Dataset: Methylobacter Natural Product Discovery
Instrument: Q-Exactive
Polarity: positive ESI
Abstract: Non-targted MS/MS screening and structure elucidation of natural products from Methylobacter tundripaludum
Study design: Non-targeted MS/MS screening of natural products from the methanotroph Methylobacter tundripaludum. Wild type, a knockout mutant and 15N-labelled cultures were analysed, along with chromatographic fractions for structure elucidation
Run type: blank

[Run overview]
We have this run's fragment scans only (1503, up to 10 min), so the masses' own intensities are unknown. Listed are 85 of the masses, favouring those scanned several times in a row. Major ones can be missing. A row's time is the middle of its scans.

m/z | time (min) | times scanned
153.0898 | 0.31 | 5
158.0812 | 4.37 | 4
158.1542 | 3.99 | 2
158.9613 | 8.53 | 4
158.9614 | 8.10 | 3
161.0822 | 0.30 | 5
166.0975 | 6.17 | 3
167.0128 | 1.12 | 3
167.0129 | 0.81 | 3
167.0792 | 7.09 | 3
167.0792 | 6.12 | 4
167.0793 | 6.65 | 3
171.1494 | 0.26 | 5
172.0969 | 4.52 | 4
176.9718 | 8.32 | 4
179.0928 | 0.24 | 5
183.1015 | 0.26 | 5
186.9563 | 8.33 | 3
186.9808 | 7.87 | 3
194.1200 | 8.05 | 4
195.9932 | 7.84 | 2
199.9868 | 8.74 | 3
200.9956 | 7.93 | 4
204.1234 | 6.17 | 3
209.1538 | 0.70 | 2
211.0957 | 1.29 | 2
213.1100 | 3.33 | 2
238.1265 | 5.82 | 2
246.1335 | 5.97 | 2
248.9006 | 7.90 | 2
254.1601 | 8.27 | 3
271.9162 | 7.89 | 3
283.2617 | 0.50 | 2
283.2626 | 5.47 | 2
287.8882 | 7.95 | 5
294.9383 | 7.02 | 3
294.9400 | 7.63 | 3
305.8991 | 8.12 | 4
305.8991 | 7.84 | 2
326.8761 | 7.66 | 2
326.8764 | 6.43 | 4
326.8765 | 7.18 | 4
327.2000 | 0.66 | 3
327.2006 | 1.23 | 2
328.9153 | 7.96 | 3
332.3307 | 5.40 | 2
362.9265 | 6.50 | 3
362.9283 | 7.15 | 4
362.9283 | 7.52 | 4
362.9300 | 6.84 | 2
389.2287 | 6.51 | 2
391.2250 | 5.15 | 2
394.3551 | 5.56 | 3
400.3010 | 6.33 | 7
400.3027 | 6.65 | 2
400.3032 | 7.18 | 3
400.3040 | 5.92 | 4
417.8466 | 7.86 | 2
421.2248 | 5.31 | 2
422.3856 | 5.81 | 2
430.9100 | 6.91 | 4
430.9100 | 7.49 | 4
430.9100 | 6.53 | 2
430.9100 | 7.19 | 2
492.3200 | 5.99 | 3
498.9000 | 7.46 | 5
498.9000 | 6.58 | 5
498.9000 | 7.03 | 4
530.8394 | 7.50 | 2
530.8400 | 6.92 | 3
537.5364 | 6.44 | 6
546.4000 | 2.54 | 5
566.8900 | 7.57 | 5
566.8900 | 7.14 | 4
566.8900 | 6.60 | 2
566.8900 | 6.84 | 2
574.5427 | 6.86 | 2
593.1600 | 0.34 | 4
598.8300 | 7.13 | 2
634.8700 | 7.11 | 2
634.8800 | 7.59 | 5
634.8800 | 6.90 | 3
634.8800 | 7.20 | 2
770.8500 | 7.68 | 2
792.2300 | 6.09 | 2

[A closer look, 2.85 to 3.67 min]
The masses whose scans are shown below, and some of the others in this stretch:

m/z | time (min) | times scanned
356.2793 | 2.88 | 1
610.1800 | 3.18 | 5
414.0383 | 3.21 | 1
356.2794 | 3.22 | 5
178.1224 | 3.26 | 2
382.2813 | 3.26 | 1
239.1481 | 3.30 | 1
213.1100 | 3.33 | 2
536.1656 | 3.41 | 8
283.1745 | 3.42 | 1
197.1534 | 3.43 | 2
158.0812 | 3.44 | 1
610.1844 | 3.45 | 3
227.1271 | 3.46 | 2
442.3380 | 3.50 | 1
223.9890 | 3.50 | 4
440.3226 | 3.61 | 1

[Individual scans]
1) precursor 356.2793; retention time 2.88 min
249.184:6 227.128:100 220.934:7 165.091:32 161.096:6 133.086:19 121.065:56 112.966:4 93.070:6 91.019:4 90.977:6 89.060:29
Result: C20H38NO4+; most likely C20H34O4 as [M+NH4]+. No structure assigned. Confidence 0.97.
Assigned peaks: 93.070 C7H9+; 121.065 C8H9O+; 161.096 C11H13O+; 165.091 C10H13O2+; 227.128 C12H19O4+
Possible structures for C20H34O4 [M+NH4]+ (probability): CC(C)(C)CC(C)(C)c1ccc(OCCOCCOCCO)cc1: 12%; CCCCCC(C)(C)c1ccc(OCCOCCOCCO)cc1: 6%; not listed: 82%

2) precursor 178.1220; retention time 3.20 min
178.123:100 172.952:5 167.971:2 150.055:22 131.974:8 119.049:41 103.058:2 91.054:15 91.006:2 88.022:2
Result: The ion is C11H16NO+. Confidence 1.00.
Assigned peaks: 91.054 C7H7+ (loss of C4H9NO); 119.049 C8H7O+ (loss of C3H9N); 178.123 C11H16NO+ (precursor)
Possible structures for C11H16NO [M]+ (probability): [(E)-2-(4-hydroxyphenyl)ethenyl]-trimethylazanium, C[N+](C)(C)C=Cc1ccc(O)cc1: 12%; trimethyl(phenacyl)azanium, C[N+](C)(C)CC(=O)c1ccccc1: 10%; trimethyl-(4-methylbenzoyl)azanium, Cc1ccc(C(=O)[N+](C)(C)C)cc1: 6%; (2-formylphenyl)methyl-trimethylazanium, C[N+](C)(C)Cc1ccccc1C=O: 5%; not listed: 67%

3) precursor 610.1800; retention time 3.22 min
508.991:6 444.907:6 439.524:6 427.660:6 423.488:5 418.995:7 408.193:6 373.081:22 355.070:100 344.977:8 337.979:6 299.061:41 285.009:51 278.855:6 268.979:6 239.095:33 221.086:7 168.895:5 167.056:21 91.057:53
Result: Reads as siloxane background ion. Confidence 0.95.

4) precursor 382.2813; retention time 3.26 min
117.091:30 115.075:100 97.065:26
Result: C18H40NO7+; most likely C18H36O7 as [M+NH4]+. No structure assigned. Confidence 0.98. Likely class: Organooxygen compounds.
Assigned peaks: 97.065 C6H9O+; 115.075 C6H11O2+; 117.091 C6H13O2+
Possible structures for C18H36O7 [M+NH4]+ (probability): CC(O)COC(C)COC(C)COC(C)COC(C)COCC1CO1 (in silico): 7%; CC(O)COC(C)COCC(C)OCC(C)OCC1COC(C)(C)O1: 4%; CC(=O)COCC(C)OCC(C)OCC(C)OCC(C)OCC(C)O (in silico): 3%; not listed: 86%

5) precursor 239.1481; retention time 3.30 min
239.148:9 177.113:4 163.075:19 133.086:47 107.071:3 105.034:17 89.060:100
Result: Likely pentaethylene glycol, OCCOCCOCCOCCOCCO or a close isomer (C10H22O6, [M+H]+). Confidence 0.81. Likely class: Organooxygen compounds.
Assigned peaks: 89.060 C4H9O2+; 105.034 C7H5O+; 133.086 C6H13O3+; 239.148 C10H23O6+ (precursor)
Possible structures for C10H22O6 [M+H]+ (probability): pentaethylene glycol, OCCOCCOCCOCCOCCO: 41%; not listed: 59%

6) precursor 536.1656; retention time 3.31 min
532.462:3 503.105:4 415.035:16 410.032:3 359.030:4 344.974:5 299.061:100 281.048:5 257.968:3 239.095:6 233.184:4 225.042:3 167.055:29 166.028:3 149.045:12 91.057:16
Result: Reads as siloxane background ion. Confidence 0.95.

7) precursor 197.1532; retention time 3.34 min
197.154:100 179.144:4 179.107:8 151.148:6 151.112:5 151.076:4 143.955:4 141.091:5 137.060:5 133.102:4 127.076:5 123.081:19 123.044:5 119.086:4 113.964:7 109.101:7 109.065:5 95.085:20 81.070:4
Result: C12H21O2+; most likely C12H20O2 as [M+H]+. No structure assigned. Confidence 0.77.
Assigned peaks: 81.070 C6H9+; 95.085 C7H11+; 109.065 C7H9O+ (loss of C5H12O); 109.101 C8H13+ (loss of C4H8O2); 119.086 C9H11+; 123.081 C8H11O+ (loss of C4H10O); 127.076 C7H11O2+ (loss of C5H10); 133.102 C10H13+; 141.091 C8H13O2+ (loss of C4H8); 151.112 C10H15O+ (loss of C2H6O); 151.148 C11H19+ (loss of CH2O2); 179.144 C12H19O+ (loss of H2O); 197.154 C12H21O2+ (precursor)

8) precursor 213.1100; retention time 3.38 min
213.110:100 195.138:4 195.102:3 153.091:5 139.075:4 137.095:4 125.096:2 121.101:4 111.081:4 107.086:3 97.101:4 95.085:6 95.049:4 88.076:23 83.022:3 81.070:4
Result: By mass alone: 97.101 C7H13+, 88.076 C4H10NO+. No formula scored well. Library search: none.

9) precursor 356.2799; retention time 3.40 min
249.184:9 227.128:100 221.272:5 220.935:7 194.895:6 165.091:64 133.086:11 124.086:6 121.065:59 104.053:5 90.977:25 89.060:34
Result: C20H38NO4+; most likely C20H34O4 as [M+NH4]+. No structure assigned. Confidence 0.96.
Assigned peaks: 121.065 C8H9O+; 165.091 C10H13O2+; 227.128 C12H19O4+
Possible structures for C20H34O4 [M+NH4]+ (probability): CC(C)(C)CC(C)(C)c1ccc(OCCOCCOCCO)cc1: 21%; CCCCCC(C)(C)c1ccc(OCCOCCOCCO)cc1: 6%; not listed: 73%

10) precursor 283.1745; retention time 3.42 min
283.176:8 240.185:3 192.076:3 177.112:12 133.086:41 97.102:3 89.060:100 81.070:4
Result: Likely Hexaethylene glycol, OCCOCCOCCOCCOCCOCCO or a close isomer (C12H26O7, [M+H]+). Confidence 0.80. Likely class: Organooxygen compounds.
Assigned peaks: 89.060 C4H9O2+; 133.086 C6H13O3+; 177.112 C8H17O4+; 283.176 C12H27O7+ (precursor)
Possible structures for C12H26O7 [M+H]+ (probability): Hexaethylene glycol, OCCOCCOCCOCCOCCOCCO: 41%; not listed: 59%

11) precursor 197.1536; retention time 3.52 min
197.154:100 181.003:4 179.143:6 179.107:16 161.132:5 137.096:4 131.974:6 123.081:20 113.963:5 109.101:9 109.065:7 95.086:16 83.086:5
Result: C12H21O2+; most likely C12H20O2 as [M+H]+. No structure assigned. Confidence 0.87.
Assigned peaks: 83.086 C6H11+; 95.086 C7H11+; 109.065 C7H9O+ (loss of C5H12O); 109.101 C8H13+ (loss of C4H8O2); 123.081 C8H11O+ (loss of C4H10O); 137.096 C9H13O+ (loss of C3H8O); 161.132 C12H17+ (loss of 2 H2O); 179.143 C12H19O+ (loss of H2O); 197.154 C12H21O2+ (precursor)
Possible structures for C12H20O2 [M+H]+ (probability): 6-Dodecen-4-olide, CCCCCC=CCC1CCC(=O)O1: 15%; Dodec-2-en-1,5-olide, CCCCCCCC1CC=CC(=O)O1: 10%; 3-(2-ethylhexylidene)oxolan-2-one, CCCCC(C=C1CCOC1=O)CC: 8%; 6-hexyl-3-methylideneoxan-2-one, C=C1CCC(CCCCCC)OC1=O: 7%; not listed: 60%

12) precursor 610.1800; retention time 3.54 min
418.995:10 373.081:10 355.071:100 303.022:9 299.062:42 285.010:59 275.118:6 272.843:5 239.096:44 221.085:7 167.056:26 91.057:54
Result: Reads as siloxane background ion. Confidence 0.95.

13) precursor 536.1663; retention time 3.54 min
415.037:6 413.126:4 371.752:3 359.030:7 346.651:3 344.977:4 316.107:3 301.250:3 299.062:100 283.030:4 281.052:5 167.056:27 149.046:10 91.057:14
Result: Reads as siloxane background ion. Confidence 0.95.

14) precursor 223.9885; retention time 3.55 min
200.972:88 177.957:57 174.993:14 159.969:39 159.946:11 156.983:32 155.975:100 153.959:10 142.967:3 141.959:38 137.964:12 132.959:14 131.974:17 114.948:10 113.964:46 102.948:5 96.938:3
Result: Reads as inorganic or metal-containing ion. Confidence 0.80.

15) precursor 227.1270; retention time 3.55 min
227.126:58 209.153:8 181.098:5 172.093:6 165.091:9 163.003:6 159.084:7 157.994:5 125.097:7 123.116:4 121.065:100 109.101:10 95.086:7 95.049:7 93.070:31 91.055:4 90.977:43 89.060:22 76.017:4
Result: [M+H]+ of C12H18O4; a weak lead is 2-[2-(2-phenoxyethoxy)ethoxy]ethanol, OCCOCCOCCOc1ccccc1 or something close to it. Confidence 0.51.
Assigned peaks: 89.060 C4H9O2+; 93.070 C7H9+; 95.049 C6H7O+; 95.086 C7H11+; 109.101 C8H13+; 121.065 C8H9O+; 123.116 C9H15+; 125.097 C8H13O+; 165.091 C10H13O2+ (loss of C2H6O2); 227.126 C12H19O4+ (precursor)
Possible structures for C12H18O4 [M+H]+ (probability): 2-[2-(2-phenoxyethoxy)ethoxy]ethanol, OCCOCCOCCOc1ccccc1: 37%; not listed: 63%

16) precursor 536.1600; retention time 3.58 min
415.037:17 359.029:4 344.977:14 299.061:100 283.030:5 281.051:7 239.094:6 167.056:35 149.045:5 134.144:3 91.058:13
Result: Reads as siloxane background ion. Confidence 0.95.

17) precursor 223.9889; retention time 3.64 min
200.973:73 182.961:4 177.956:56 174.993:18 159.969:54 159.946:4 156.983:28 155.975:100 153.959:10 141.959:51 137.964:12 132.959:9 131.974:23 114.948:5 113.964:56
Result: Reads as inorganic or metal-containing ion. Confidence 0.80.

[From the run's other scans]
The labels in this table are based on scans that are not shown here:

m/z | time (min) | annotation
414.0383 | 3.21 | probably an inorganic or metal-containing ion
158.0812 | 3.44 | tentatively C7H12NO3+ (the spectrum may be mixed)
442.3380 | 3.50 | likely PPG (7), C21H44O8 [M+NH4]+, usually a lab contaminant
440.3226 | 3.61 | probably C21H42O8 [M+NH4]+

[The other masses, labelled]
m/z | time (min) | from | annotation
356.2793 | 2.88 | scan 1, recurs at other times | probably C20H34O4 [M+NH4]+ (perhaps background, or a peak's tail)
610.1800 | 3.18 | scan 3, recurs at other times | probably a siloxane background ion (perhaps background, or a peak's tail)
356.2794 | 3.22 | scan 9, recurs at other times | probably C20H34O4 [M+NH4]+ (perhaps background, or a peak's tail)
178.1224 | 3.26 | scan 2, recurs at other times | C11H16NO+ (perhaps background, or a peak's tail)
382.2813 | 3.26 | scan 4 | probably C18H36O7 [M+NH4]+
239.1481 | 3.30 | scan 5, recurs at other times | likely pentaethylene glycol or an isomer, C10H22O6 [M+H]+, usually a lab contaminant (perhaps background, or a peak's tail)
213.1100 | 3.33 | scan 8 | unknown
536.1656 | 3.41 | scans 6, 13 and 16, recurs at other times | probably a siloxane background ion (perhaps background, or a peak's tail)
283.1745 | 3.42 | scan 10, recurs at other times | likely Hexaethylene glycol or an isomer, C12H26O7 [M+H]+, usually a lab contaminant (perhaps background, or a peak's tail)
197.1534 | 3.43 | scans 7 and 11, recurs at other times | probably C12H20O2 [M+H]+ (perhaps background, or a peak's tail)
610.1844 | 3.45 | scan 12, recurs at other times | probably a siloxane background ion (perhaps background, or a peak's tail)
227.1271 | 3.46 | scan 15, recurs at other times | tentatively 2-[2-(2-phenoxyethoxy)ethoxy]ethanol or an isomer, C12H18O4 [M+H]+, usually a lab contaminant (perhaps background, or a peak's tail)
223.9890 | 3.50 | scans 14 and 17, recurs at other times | probably an inorganic or metal-containing ion (perhaps background, or a peak's tail)